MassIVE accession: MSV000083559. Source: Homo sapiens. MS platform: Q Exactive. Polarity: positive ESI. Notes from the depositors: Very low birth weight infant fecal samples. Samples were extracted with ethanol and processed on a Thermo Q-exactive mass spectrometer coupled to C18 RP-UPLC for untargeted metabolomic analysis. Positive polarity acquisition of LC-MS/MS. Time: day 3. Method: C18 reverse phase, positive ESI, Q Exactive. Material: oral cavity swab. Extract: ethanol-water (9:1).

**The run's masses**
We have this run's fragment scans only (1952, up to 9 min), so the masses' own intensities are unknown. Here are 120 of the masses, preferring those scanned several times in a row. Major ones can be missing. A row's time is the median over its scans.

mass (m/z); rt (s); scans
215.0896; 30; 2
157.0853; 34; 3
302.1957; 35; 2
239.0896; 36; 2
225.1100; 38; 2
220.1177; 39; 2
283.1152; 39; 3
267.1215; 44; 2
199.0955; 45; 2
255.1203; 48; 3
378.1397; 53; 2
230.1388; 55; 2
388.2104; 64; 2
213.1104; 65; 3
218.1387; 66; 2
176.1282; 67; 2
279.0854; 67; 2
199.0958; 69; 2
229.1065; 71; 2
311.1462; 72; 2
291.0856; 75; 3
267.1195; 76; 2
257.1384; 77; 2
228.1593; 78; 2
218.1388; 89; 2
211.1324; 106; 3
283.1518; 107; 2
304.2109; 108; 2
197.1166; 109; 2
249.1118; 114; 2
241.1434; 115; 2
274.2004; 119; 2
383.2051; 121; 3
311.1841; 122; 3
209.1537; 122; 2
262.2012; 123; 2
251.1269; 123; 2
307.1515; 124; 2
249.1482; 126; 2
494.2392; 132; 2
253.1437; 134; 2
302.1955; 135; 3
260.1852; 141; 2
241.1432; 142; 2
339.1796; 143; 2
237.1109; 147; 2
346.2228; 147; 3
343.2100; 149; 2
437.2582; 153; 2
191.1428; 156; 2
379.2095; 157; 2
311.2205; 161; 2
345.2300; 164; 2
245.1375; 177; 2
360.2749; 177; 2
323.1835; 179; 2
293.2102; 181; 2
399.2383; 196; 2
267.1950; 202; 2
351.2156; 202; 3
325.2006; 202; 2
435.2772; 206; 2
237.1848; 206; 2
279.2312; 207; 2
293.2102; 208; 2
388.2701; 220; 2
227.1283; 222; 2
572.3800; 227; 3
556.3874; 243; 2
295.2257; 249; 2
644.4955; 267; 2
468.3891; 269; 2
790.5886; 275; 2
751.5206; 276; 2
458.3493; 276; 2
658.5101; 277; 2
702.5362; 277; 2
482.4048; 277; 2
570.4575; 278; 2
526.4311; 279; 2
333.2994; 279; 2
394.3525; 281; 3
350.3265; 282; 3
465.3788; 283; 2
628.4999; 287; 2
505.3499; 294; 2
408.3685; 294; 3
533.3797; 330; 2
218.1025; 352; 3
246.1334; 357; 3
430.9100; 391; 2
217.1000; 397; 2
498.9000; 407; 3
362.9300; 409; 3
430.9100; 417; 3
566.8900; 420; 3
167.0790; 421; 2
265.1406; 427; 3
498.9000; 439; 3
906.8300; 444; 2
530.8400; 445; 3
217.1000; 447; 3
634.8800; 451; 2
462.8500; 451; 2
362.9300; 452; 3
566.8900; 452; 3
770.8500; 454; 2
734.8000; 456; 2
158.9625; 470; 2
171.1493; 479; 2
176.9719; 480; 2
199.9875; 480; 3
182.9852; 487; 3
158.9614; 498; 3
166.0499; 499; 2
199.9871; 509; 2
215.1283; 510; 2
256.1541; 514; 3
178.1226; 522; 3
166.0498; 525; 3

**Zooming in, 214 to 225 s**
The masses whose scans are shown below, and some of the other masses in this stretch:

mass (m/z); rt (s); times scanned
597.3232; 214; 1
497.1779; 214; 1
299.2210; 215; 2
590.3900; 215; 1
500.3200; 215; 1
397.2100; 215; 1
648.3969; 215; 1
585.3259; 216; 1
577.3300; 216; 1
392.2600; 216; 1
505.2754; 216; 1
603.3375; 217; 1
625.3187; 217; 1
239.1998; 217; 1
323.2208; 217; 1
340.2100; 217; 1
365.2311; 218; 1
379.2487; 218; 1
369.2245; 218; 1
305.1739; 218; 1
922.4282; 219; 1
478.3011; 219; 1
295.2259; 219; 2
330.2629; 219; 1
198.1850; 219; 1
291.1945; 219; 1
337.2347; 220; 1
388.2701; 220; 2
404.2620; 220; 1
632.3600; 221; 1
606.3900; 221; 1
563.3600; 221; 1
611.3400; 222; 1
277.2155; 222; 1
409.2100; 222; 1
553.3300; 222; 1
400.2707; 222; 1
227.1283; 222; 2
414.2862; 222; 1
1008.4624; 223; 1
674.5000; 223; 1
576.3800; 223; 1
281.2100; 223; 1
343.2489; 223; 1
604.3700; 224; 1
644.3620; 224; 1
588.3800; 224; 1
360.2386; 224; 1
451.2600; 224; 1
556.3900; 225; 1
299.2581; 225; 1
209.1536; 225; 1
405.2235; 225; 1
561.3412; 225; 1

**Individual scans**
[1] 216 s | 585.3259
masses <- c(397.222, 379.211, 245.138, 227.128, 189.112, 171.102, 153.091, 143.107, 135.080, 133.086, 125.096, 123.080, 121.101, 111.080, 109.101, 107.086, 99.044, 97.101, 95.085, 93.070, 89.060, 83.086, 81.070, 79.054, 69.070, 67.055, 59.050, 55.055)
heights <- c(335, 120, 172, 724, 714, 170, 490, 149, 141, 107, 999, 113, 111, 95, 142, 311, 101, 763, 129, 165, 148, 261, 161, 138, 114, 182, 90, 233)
Best ion formula, uncertain: C30H49O11+.
Assigned peaks:
  55.055: C4H7+
  59.050: C3H7O+
  67.055: C5H7+
  69.070: C5H9+
  79.054: C6H7+
  81.070: C6H9+
  83.086: C6H11+
  89.060: C4H9O2+
  93.070: C7H9+
  95.085: C7H11+
  97.101: C7H13+
  99.044: C5H7O2+
  107.086: C8H11+
  109.101: C8H13+
  111.080: C7H11O+
  143.107: C8H15O2+
  153.091: C9H13O2+
  171.102: C9H15O3+
  189.112: C9H17O4+
  227.128: C12H19O4+
  245.138: C12H21O5+
  379.211: C21H31O6+
  397.222: C21H33O7+ (C9H16O4 lost)

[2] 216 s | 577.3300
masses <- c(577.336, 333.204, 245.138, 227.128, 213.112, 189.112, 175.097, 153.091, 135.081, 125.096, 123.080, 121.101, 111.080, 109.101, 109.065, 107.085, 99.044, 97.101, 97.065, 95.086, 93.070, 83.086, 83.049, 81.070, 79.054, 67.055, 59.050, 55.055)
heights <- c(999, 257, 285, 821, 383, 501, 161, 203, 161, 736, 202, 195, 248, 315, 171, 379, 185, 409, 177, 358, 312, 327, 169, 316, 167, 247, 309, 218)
Likely formula C30H50O9 ([M+Na]+, ion C30H50NaO9+). This ion alone may not settle the call. Estimated probability 0.70.
Assigned peaks:
  55.055: C4H7+
  59.050: C3H7O+
  67.055: C5H7+
  79.054: C6H7+
  81.070: C6H9+
  83.049: C5H7O+
  83.086: C6H11+
  93.070: C7H9+
  95.086: C7H11+
  97.065: C6H9O+
  97.101: C7H13+
  99.044: C5H7O2+
  107.085: C8H11+
  109.065: C7H9O+
  109.101: C8H13+
  111.080: C7H11O+
  153.091: C9H13O2+
  175.097: C8H15O4+
  189.112: C9H17O4+
  213.112: C11H17O4+
  227.128: C12H19O4+
  577.336: C30H50NaO9+ precursor

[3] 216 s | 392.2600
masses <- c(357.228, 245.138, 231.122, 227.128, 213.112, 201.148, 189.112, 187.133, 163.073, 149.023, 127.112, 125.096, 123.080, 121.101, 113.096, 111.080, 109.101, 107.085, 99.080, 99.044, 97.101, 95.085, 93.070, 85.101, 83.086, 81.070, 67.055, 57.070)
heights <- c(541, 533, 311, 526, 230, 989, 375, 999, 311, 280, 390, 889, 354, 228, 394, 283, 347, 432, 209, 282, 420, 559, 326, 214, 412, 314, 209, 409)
Best ion formula, uncertain: C19H38NO7+.
Assigned peaks:
  57.070: C4H9+
  67.055: C5H7+
  81.070: C6H9+
  83.086: C6H11+
  85.101: C6H13+
  93.070: C7H9+
  95.085: C7H11+
  97.101: C7H13+
  99.044: C5H7O2+
  99.080: C6H11O+
  107.085: C8H11+
  109.101: C8H13+
  111.080: C7H11O+
  113.096: C7H13O+
  127.112: C8H15O+
  149.023: C8H5O3+
  187.133: C10H19O3+
  189.112: C9H17O4+
  201.148: C11H21O3+ (C8H17NO4 lost)
  213.112: C11H17O4+
  231.122: C11H19O5+ (C8H19NO2 lost)
  245.138: C12H21O5+ (C7H17NO2 lost)
  357.228: C19H33O6+ (H2O + NH3 lost)

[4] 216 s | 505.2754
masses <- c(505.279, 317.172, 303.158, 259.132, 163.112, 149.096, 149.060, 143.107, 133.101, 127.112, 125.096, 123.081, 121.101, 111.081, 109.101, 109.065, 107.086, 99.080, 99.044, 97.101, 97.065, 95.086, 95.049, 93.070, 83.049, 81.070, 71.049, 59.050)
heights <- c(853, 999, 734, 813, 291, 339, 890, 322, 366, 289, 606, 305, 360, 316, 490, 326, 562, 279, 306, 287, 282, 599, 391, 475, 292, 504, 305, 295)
Likely formula C26H42O8 ([M+Na]+, ion C26H42NaO8+). A better scan would help confirm this. Estimated probability 0.89.
Assigned peaks:
  59.050: C3H7O+
  71.049: C4H7O+
  81.070: C6H9+
  83.049: C5H7O+
  93.070: C7H9+
  95.049: C6H7O+
  95.086: C7H11+
  97.065: C6H9O+
  97.101: C7H13+
  99.044: C5H7O2+
  99.080: C6H11O+
  107.086: C8H11+
  109.065: C7H9O+
  109.101: C8H13+
  111.081: C7H11O+
  127.112: C8H15O+
  143.107: C8H15O2+
  149.060: C9H9O2+
  163.112: C11H15O+
  505.279: C26H42NaO8+ precursor

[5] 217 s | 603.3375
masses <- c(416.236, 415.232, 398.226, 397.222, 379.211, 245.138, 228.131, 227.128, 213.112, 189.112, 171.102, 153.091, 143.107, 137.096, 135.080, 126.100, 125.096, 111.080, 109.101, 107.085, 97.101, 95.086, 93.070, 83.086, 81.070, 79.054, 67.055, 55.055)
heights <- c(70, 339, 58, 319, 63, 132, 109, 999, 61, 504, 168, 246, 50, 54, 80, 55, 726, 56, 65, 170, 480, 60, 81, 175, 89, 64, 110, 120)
Best ion formula, uncertain: C30H51O12+.
Assigned peaks:
  55.055: C4H7+
  67.055: C5H7+
  79.054: C6H7+
  81.070: C6H9+
  83.086: C6H11+
  93.070: C7H9+
  95.086: C7H11+
  97.101: C7H13+
  107.085: C8H11+
  109.101: C8H13+
  111.080: C7H11O+
  137.096: C9H13O+
  143.107: C8H15O2+
  153.091: C9H13O2+
  171.102: C9H15O3+
  189.112: C9H17O4+
  213.112: C11H17O4+
  227.128: C12H19O4+
  245.138: C12H21O5+
  379.211: C21H31O6+
  397.222: C21H33O7+
  415.232: C21H35O8+ (C9H16O4 lost)

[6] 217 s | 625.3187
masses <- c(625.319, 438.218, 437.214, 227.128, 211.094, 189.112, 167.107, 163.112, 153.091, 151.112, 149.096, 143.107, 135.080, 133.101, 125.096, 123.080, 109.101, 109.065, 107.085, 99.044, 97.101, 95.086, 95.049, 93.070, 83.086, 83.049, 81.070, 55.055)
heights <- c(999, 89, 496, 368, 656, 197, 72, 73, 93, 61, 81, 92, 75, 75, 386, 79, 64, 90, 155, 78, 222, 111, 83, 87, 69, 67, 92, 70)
Best ion formula, uncertain: C30H50NaO12+.
Assigned peaks:
  55.055: C4H7+
  81.070: C6H9+
  83.049: C5H7O+
  83.086: C6H11+
  93.070: C7H9+
  95.049: C6H7O+
  95.086: C7H11+
  97.101: C7H13+
  99.044: C5H7O2+
  107.085: C8H11+
  109.065: C7H9O+
  109.101: C8H13+
  143.107: C8H15O2+
  151.112: C10H15O+
  153.091: C9H13O2+
  163.112: C11H15O+
  167.107: C10H15O2+
  189.112: C9H17O4+
  211.094: C9H16NaO4+
  227.128: C12H19O4+
  625.319: C30H50NaO12+ precursor

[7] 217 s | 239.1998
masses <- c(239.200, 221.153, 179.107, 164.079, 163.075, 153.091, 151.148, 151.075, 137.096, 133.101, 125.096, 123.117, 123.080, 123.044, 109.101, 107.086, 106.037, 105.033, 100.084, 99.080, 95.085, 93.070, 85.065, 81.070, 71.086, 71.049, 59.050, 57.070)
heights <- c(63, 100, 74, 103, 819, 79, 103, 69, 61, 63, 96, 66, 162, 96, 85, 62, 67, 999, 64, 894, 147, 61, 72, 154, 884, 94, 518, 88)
Likely formula C15H26O2 ([M+H]+, ion C15H27O2+). Estimated probability 0.93.
Assigned peaks:
  57.070: C4H9+ (C11H18O2 lost)
  59.050: C3H7O+ (C12H20O lost)
  71.049: C4H7O+ (C11H20O lost)
  71.086: C5H11+ (C10H16O2 lost)
  81.070: C6H9+ (C9H18O2 lost)
  85.065: C5H9O+ (C10H18O lost)
  93.070: C7H9+ (C8H18O2 lost)
  95.085: C7H11+ (C8H16O2 lost)
  99.080: C6H11O+ (C9H16O lost)
  107.086: C8H11+ (C7H16O2 lost)
  109.101: C8H13+ (C7H14O2 lost)
  123.117: C9H15+ (C6H12O2 lost)
  137.096: C9H13O+ (C6H14O lost)
  151.148: C11H19+ (C4H8O2 lost)
  153.091: C9H13O2+ (C6H14 lost)
  239.200: C15H27O2+ precursor

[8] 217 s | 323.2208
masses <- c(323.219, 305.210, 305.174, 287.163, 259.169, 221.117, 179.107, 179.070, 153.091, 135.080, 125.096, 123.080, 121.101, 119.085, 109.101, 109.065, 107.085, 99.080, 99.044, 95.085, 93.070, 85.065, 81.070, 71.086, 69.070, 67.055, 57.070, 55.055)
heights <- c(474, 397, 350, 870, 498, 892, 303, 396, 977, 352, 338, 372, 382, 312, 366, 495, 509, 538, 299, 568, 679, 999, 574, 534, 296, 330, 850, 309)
Best ion formula, uncertain: C19H31O4+. Estimated probability 0.56.
Assigned peaks:
  55.055: C4H7+
  57.070: C4H9+
  67.055: C5H7+
  69.070: C5H9+
  71.086: C5H11+
  81.070: C6H9+
  85.065: C5H9O+
  93.070: C7H9+
  95.085: C7H11+
  99.044: C5H7O2+
  99.080: C6H11O+
  107.085: C8H11+
  109.065: C7H9O+
  109.101: C8H13+
  119.085: C9H11+
  153.091: C9H13O2+ (C10H18O2 lost)
  179.070: C10H11O3+ (C9H20O lost)
  179.107: C11H15O2+ (C8H16O2 lost)
  221.117: C13H17O3+ (C6H14O lost)
  259.169: C17H23O2+
  305.210: C19H29O3+ (H2O lost)
  323.219: C19H31O4+ precursor

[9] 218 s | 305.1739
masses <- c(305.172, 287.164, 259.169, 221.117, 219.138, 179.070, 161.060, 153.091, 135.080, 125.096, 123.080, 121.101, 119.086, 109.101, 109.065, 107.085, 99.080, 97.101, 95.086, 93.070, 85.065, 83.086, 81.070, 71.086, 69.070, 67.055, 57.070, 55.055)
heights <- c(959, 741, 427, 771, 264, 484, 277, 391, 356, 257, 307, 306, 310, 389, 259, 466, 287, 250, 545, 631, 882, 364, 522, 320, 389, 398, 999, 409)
Best ion formula, uncertain: C18H25O4+. Estimated probability 0.78.
Assigned peaks:
  55.055: C4H7+
  57.070: C4H9+
  67.055: C5H7+
  69.070: C5H9+
  71.086: C5H11+
  81.070: C6H9+
  83.086: C6H11+
  85.065: C5H9O+
  93.070: C7H9+
  95.086: C7H11+
  97.101: C7H13+
  99.080: C6H11O+
  107.085: C8H11+ (C10H14O4 lost)
  109.065: C7H9O+ (C11H16O3 lost)
  109.101: C8H13+ (C10H12O4 lost)
  119.086: C9H11+ (C9H14O4 lost)
  153.091: C9H13O2+ (C9H12O2 lost)
  161.060: C10H9O2+ (C8H16O2 lost)
  179.070: C10H11O3+ (C8H14O lost)
  219.138: C14H19O2+ (C4H6O2 lost)
  221.117: C13H17O3+ (C5H8O lost)
  259.169: C17H23O2+ (CH2O2 lost)
  287.164: C18H23O3+ (H2O lost)
  305.172: C18H25O4+ precursor

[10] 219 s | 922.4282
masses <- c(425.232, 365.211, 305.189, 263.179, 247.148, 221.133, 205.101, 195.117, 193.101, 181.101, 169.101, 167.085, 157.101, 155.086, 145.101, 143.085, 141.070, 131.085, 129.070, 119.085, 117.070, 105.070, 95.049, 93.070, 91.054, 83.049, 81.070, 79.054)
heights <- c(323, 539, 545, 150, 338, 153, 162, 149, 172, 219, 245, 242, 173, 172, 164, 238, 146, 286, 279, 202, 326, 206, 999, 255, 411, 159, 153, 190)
Fragments with one fitting formula: 157.101 C12H13+, 155.086 C12H11+, 145.101 C11H13+, 143.085 C11H11+, 141.070 C11H9+, 131.085 C10H11+, 129.070 C10H9+, 119.085 C9H11+, 117.070 C9H9+, 105.070 C8H9+, 93.070 C7H9+, 91.054 C7H7+, 81.070 C6H9+, 79.054 C6H7+. Commonly read as 91.054 (benzyl or tropylium), though other structures fit.

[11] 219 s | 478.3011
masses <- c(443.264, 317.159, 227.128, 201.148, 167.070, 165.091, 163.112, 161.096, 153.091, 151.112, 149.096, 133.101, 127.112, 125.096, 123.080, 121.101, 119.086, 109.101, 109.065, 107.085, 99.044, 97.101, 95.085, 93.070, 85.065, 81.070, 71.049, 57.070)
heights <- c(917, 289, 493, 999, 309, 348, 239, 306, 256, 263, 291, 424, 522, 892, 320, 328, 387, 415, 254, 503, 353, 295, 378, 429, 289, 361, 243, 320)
Likely formula C23H40O9 ([M+NH4]+, ion C23H44NO9+). A better scan would help confirm this. Estimated probability 0.87.
Assigned peaks:
  57.070: C4H9+
  71.049: C4H7O+
  81.070: C6H9+
  85.065: C5H9O+
  93.070: C7H9+
  95.085: C7H11+
  97.101: C7H13+
  99.044: C5H7O2+
  107.085: C8H11+
  109.065: C7H9O+
  109.101: C8H13+
  119.086: C9H11+
  127.112: C8H15O+
  151.112: C10H15O+
  153.091: C9H13O2+
  161.096: C11H13O+
  163.112: C11H15O+
  165.091: C10H13O2+
  167.070: C9H11O3+
  201.148: C11H21O3+
  227.128: C12H19O4+
  317.159: C15H25O7+ (C8H19NO2 lost)
  443.264: C23H39O8+ (H2O + NH3 lost)

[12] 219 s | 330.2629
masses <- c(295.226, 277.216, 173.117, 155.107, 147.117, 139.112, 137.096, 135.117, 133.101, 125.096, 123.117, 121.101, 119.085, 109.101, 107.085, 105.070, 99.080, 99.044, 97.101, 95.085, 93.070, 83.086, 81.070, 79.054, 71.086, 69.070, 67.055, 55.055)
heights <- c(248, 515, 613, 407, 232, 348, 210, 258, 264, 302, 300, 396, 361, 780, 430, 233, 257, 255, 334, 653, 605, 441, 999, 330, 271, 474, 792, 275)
Likely formula C18H32O4 ([M+NH4]+, ion C18H36NO4+). A better scan would help confirm this. Estimated probability 0.70.
Assigned peaks:
  55.055: C4H7+
  67.055: C5H7+
  69.070: C5H9+
  71.086: C5H11+
  79.054: C6H7+
  81.070: C6H9+
  83.086: C6H11+
  93.070: C7H9+
  95.085: C7H11+
  97.101: C7H13+
  99.044: C5H7O2+
  99.080: C6H11O+
  105.070: C8H9+
  107.085: C8H11+
  109.101: C8H13+
  119.085: C9H11+
  123.117: C9H15+
  135.117: C10H15+
  137.096: C9H13O+
  139.112: C9H15O+ (C9H21NO3 lost)
  147.117: C11H15+
  155.107: C9H15O2+ (C9H21NO2 lost)
  173.117: C9H17O3+ (C9H19NO lost)
  277.216: C18H29O2+ (2 H2O + NH3 lost)
  295.226: C18H31O3+ (H2O + NH3 lost)

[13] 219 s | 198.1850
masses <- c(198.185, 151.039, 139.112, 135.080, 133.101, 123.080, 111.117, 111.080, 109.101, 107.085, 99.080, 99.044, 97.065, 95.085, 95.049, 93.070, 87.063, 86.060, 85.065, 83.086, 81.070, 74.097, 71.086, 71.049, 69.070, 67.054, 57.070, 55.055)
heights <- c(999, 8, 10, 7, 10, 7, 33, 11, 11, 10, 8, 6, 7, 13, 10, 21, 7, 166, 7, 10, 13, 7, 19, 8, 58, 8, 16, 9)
Likely formula C12H23NO ([M+H]+, ion C12H24NO+). Estimated probability 0.86.
Assigned peaks:
  55.055: C4H7+ (C8H17NO lost)
  57.070: C4H9+ (C8H15NO lost)
  67.054: C5H7+ (C7H17NO lost)
  69.070: C5H9+ (C7H15NO lost)
  71.049: C4H7O+ (C8H17N lost)
  71.086: C5H11+ (C7H13NO lost)
  74.097: C4H12N+ (C8H12O lost)
  81.070: C6H9+ (C6H15NO lost)
  83.086: C6H11+ (C6H13NO lost)
  86.060: C4H8NO+ (C8H16 lost)
  93.070: C7H9+
  95.049: C6H7O+
  95.085: C7H11+ (C5H13NO lost)
  97.065: C6H9O+ (C6H15N lost)
  99.080: C6H11O+ (C6H13N lost)
  107.085: C8H11+
  109.101: C8H13+ (C4H11NO lost)
  111.080: C7H11O+ (C5H13N lost)
  111.117: C8H15+ (C4H9NO lost)
  139.112: C9H15O+ (C3H9N lost)
  198.185: C12H24NO+ precursor

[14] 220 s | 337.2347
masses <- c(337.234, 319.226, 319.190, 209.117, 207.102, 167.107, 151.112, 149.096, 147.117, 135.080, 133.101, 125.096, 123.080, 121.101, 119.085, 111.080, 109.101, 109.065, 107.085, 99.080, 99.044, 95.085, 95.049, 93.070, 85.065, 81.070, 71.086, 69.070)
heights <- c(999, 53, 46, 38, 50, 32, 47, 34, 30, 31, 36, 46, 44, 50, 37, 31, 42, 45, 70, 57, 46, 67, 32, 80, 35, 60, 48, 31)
Best ion formula, uncertain: C20H33O4+. Estimated probability 0.85.
Assigned peaks:
  69.070: C5H9+
  71.086: C5H11+
  81.070: C6H9+
  85.065: C5H9O+
  93.070: C7H9+
  95.049: C6H7O+
  95.085: C7H11+
  99.044: C5H7O2+
  99.080: C6H11O+
  107.085: C8H11+
  109.065: C7H9O+
  109.101: C8H13+
  111.080: C7H11O+
  119.085: C9H11+
  147.117: C11H15+ (C9H18O4 lost)
  151.112: C10H15O+ (C10H18O3 lost)
  167.107: C10H15O2+ (C10H18O2 lost)
  207.102: C12H15O3+ (C8H18O lost)
  209.117: C12H17O3+ (C8H16O lost)
  319.226: C20H31O3+ (H2O lost)
  337.234: C20H33O4+ precursor

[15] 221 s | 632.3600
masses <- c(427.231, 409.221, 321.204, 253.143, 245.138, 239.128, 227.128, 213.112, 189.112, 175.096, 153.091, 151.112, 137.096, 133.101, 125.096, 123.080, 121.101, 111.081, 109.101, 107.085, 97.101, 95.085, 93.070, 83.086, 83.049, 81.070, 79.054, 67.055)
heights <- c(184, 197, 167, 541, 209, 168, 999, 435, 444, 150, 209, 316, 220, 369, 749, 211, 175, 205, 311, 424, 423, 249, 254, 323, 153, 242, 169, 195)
Best ion formula, uncertain: C29H55NNaO12+. This ion alone may not settle the call. Estimated probability 0.56.
Assigned peaks:
  67.055: C5H7+
  79.054: C6H7+
  81.070: C6H9+
  83.049: C5H7O+
  83.086: C6H11+
  93.070: C7H9+
  95.085: C7H11+
  97.101: C7H13+
  107.085: C8H11+
  109.101: C8H13+
  111.081: C7H11O+
  137.096: C9H13O+
  151.112: C10H15O+
  153.091: C9H13O2+
  175.096: C8H15O4+
  189.112: C9H17O4+
  213.112: C11H17O4+
  227.128: C12H19O4+
  239.128: C13H19O4+
  409.221: C20H34NaO7+
  427.231: C20H36NaO8+

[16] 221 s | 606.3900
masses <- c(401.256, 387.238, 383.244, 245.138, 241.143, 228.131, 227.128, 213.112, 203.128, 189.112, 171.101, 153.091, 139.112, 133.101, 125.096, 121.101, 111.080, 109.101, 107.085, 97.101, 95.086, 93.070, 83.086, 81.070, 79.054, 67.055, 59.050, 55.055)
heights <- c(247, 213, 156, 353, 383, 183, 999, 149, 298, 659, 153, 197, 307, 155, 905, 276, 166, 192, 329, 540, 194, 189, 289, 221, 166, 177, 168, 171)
Best ion formula, uncertain: C30H56NO11+.
Assigned peaks:
  55.055: C4H7+
  59.050: C3H7O+
  67.055: C5H7+
  79.054: C6H7+
  81.070: C6H9+
  83.086: C6H11+
  93.070: C7H9+
  95.086: C7H11+
  97.101: C7H13+
  107.085: C8H11+
  109.101: C8H13+
  111.080: C7H11O+
  139.112: C9H15O+
  153.091: C9H13O2+
  171.101: C9H15O3+
  189.112: C9H17O4+
  203.128: C10H19O4+
  213.112: C11H17O4+
  227.128: C12H19O4+
  241.143: C13H21O4+
  245.138: C12H21O5+
  383.244: C21H35O6+
  387.238: C20H35O7+
  401.256: C21H37O7+

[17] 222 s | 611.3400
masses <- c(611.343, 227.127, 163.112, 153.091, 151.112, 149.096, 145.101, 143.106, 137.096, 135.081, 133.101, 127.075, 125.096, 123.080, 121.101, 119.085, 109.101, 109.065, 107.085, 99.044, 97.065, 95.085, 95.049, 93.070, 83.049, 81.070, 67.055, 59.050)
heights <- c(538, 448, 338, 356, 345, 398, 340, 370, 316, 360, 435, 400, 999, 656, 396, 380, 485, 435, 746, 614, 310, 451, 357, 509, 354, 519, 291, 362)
Best ion formula, uncertain: C30H52NaO11+.
Assigned peaks:
  59.050: C3H7O+
  67.055: C5H7+
  81.070: C6H9+
  83.049: C5H7O+
  93.070: C7H9+
  95.049: C6H7O+
  95.085: C7H11+
  97.065: C6H9O+
  99.044: C5H7O2+
  107.085: C8H11+
  109.065: C7H9O+
  109.101: C8H13+
  119.085: C9H11+
  127.075: C7H11O2+
  137.096: C9H13O+
  143.106: C8H15O2+
  145.101: C11H13+
  151.112: C10H15O+
  153.091: C9H13O2+
  163.112: C11H15O+
  611.343: C30H52NaO11+ precursor

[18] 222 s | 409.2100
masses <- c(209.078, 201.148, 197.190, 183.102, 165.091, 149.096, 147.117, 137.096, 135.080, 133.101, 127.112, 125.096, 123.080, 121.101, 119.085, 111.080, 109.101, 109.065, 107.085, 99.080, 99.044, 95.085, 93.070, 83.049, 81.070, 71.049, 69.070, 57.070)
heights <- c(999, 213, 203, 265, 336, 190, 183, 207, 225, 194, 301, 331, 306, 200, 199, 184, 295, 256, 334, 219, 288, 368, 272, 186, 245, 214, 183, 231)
Fragments with one fitting formula: 147.117 C11H15+, 119.085 C9H11+, 109.101 C8H13+, 107.085 C8H11+, 95.085 C7H11+, 93.070 C7H9+, 81.070 C6H9+, 69.070 C5H9+, 57.070 C4H9+.

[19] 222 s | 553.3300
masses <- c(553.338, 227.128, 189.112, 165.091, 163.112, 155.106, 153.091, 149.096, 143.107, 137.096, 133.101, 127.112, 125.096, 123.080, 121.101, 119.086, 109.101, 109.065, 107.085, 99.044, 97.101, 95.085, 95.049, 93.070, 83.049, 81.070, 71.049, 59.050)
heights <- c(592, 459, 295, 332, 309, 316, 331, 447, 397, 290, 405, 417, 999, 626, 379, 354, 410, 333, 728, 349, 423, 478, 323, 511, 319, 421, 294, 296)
Fragments with one fitting formula: 119.086 C9H11+, 109.101 C8H13+, 107.085 C8H11+, 97.101 C7H13+, 95.085 C7H11+, 93.070 C7H9+, 81.070 C6H9+, 59.050 C3H7O+. Ranked ion formulas (unconfirmed): C30H50O7P+ 0.11.

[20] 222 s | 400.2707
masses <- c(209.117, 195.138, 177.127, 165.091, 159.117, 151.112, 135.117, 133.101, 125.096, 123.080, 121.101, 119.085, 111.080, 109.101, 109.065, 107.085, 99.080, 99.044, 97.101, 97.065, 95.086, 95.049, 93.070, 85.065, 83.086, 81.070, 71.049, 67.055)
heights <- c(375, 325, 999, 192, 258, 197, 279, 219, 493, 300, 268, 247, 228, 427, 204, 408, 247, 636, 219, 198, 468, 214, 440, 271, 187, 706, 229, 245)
Likely formula C21H34O6 ([M+NH4]+, ion C21H38NO6+). Estimated probability 0.82.
Assigned peaks:
  67.055: C5H7+
  71.049: C4H7O+
  81.070: C6H9+
  83.086: C6H11+
  85.065: C5H9O+
  93.070: C7H9+
  95.049: C6H7O+
  95.086: C7H11+
  97.065: C6H9O+
  97.101: C7H13+
  99.044: C5H7O2+
  99.080: C6H11O+
  107.085: C8H11+
  109.065: C7H9O+
  109.101: C8H13+
  111.080: C7H11O+
  119.085: C9H11+
  135.117: C10H15+
  151.112: C10H15O+
  159.117: C12H15+
  165.091: C10H13O2+
  177.127: C12H17O+
  195.138: C12H19O2+
  209.117: C12H17O3+ (C9H21NO3 lost)

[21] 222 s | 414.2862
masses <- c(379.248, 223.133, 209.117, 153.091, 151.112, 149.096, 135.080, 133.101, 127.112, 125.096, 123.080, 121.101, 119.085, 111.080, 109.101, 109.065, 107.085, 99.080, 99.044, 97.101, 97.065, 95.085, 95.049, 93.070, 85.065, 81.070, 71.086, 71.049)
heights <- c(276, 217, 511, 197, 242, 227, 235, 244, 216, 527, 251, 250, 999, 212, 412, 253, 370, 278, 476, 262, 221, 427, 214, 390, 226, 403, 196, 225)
Tentatively CC(C)(C)c1cc(CCC(=O)OCC(CO)(CO)CO)cc(C(C)(C)C)c1O (C22H36O6, [M+NH4]+). A better scan would help confirm this. Estimated probability 0.57.
Assigned peaks:
  71.049: C4H7O+
  71.086: C5H11+
  81.070: C6H9+
  85.065: C5H9O+
  93.070: C7H9+
  95.049: C6H7O+
  95.085: C7H11+
  97.065: C6H9O+
  97.101: C7H13+
  99.044: C5H7O2+
  99.080: C6H11O+
  107.085: C8H11+
  109.065: C7H9O+
  109.101: C8H13+
  111.080: C7H11O+
  119.085: C9H11+
  127.112: C8H15O+
  151.112: C10H15O+
  153.091: C9H13O2+
  209.117: C12H17O3+
  223.133: C13H19O3+ (C9H21NO3 lost)
  379.248: C22H35O5+ (H2O + NH3 lost)
Structure candidates for C22H36O6 [M+NH4]+, most likely first:
  CC(C)(C)c1cc(CCC(=O)OCC(CO)(CO)CO)cc(C(C)(C)C)c1O 0.57
  other 0.43

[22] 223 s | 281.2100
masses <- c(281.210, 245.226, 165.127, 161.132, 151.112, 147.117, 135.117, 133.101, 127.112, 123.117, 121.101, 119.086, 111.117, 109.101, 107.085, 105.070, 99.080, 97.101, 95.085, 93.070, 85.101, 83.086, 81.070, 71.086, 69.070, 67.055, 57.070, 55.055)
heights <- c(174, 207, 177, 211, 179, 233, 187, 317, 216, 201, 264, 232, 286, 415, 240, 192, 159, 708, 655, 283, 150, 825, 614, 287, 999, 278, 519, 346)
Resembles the [M+H-H2O]+ spectrum of MG 16:1 (m/z 311.2581); the precursor differs by -C2H6. That gives C17H29O3+. The formula is firmer than the structure.
Assigned peaks:
  55.055: C4H7+
  57.070: C4H9+
  67.055: C5H7+
  69.070: C5H9+
  71.086: C5H11+
  81.070: C6H9+
  83.086: C6H11+ (C11H18O3 lost)
  85.101: C6H13+ (C11H16O3 lost)
  93.070: C7H9+ (C10H20O3 lost)
  95.085: C7H11+ (C10H18O3 lost)
  97.101: C7H13+ (C10H16O3 lost)
  99.080: C6H11O+ (C11H18O2 lost)
  105.070: C8H9+ (C9H20O3 lost)
  107.085: C8H11+ (C9H18O3 lost)
  109.101: C8H13+ (C9H16O3 lost)
  111.117: C8H15+ (C9H14O3 lost)
  119.086: C9H11+ (C8H18O3 lost)
  123.117: C9H15+ (C8H14O3 lost)
  127.112: C8H15O+ (C9H14O2 lost)
  135.117: C10H15+ (C7H14O3 lost)
  147.117: C11H15+ (C6H14O3 lost)
  151.112: C10H15O+ (C7H14O2 lost)
  281.210: C17H29O3+ precursor

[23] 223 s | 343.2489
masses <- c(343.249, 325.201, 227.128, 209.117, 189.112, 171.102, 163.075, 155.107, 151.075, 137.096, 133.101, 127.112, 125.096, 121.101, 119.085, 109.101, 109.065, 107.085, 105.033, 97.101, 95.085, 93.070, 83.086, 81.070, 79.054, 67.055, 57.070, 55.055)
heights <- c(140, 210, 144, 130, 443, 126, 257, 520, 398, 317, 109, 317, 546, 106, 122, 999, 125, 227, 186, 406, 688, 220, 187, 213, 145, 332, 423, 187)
The ion is C19H35O5+. Estimated probability 1.00.
Assigned peaks:
  55.055: C4H7+
  57.070: C4H9+
  67.055: C5H7+
  79.054: C6H7+
  81.070: C6H9+
  83.086: C6H11+
  93.070: C7H9+
  95.085: C7H11+
  97.101: C7H13+
  105.033: C7H5O+
  107.085: C8H11+
  109.065: C7H9O+
  109.101: C8H13+
  119.085: C9H11+
  127.112: C8H15O+
  137.096: C9H13O+
  151.075: C9H11O2+
  155.107: C9H15O2+ (C10H20O3 lost)
  163.075: C10H11O2+
  171.102: C9H15O3+ (C10H20O2 lost)
  189.112: C9H17O4+ (C10H18O lost)
  227.128: C12H19O4+ (C7H16O lost)
  343.249: C19H35O5+ precursor

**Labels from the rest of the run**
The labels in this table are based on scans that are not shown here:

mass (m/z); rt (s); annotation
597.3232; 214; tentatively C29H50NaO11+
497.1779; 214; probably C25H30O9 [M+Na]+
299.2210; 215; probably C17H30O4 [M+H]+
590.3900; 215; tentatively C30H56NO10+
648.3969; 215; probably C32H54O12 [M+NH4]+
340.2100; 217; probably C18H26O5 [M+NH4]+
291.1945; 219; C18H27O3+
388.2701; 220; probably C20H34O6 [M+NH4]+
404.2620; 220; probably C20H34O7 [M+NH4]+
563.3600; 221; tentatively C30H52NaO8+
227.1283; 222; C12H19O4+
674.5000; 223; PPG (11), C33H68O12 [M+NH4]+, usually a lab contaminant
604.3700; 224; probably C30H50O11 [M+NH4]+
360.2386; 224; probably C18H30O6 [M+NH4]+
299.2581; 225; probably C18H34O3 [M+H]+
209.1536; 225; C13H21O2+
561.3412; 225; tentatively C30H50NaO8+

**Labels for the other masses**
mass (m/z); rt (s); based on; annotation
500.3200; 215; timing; probably [M+NH4]+ of the molecule that gives 505.2754 (C26H42O8)
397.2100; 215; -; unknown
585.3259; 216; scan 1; tentatively C30H49O11+
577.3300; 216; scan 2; probably C30H50O9 [M+Na]+
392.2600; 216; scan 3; tentatively C19H38NO7+
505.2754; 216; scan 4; probably C26H42O8 [M+Na]+
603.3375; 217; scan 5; tentatively C30H51O12+
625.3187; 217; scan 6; tentatively C30H50NaO12+
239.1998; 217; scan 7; probably C15H26O2 [M+H]+
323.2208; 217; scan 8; tentatively C19H31O4+
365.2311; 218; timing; probably [M+H-H2O]+ of the molecule that gives 400.2707 (C21H34O6)
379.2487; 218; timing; probably [M+H-H2O]+ of the molecule that gives 414.2862 (C22H36O6), usually a lab contaminant
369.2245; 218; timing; probably [M+H-H2O]+ of the molecule that gives 404.2620 (C20H34O7)
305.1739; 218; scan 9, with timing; probably [M+H-H2O]+ of the molecule that gives 340.2100 (C18H26O5)
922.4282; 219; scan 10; unknown
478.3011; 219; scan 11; probably C23H40O9 [M+NH4]+
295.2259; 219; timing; probably [M+H-H2O]+ of the molecule that gives 330.2629 (C18H32O4)
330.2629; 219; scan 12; probably C18H32O4 [M+NH4]+
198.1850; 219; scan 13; probably C12H23NO [M+H]+
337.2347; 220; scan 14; tentatively C20H33O4+
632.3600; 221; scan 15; tentatively C29H55NNaO12+
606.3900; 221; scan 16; tentatively C30H56NO11+
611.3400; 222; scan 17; tentatively C30H52NaO11+
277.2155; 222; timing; probably [M+H-2H2O]+ of the molecule that gives 330.2629 (C18H32O4)
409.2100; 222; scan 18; unknown
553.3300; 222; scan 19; unknown
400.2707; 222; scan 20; probably C21H34O6 [M+NH4]+
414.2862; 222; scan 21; tentatively CC(C)(C)c1cc(CCC(=O)OCC(CO)(CO)CO)cc(C(C)(C)C)c1O, C22H36O6 [M+NH4]+, usually a lab contaminant
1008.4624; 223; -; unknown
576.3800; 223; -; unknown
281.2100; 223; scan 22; C17H29O3+
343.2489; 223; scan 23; C19H35O5+
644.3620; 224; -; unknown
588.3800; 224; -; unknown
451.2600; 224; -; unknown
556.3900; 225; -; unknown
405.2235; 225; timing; probably [M+Na]+ of the molecule that gives 400.2707 (C21H34O6)

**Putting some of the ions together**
- At 216 s, 2 masses probably come from one molecule, C26H42O8: 505.2754 [M+Na]+ and 500.3200 [M+NH4]+.
- At 217 s, 2 masses probably come from one molecule, C18H26O5: 340.2100 [M+NH4]+ and 305.1739 [M+H-H2O]+.
- At 219 s, 3 masses probably come from one molecule, C18H32O4: 330.2629 [M+NH4]+, 295.2259 [M+H-H2O]+ and 277.2155 [M+H-2H2O]+.
- At 220 s, 2 masses probably come from one molecule, C20H34O7: 404.2620 [M+NH4]+ and 369.2245 [M+H-H2O]+.
- At 222 s, 3 masses probably come from one molecule, C21H34O6: 400.2707 [M+NH4]+, 405.2235 [M+Na]+ and 365.2311 [M+H-H2O]+.
- At 222 s, 2 masses probably come from one molecule, tentatively CC(C)(C)c1cc(CCC(=O)OCC(CO)(CO)CO)cc(C(C)(C)C)c1O (C22H36O6), usually a lab contaminant: 414.2862 [M+NH4]+ and 379.2487 [M+H-H2O]+.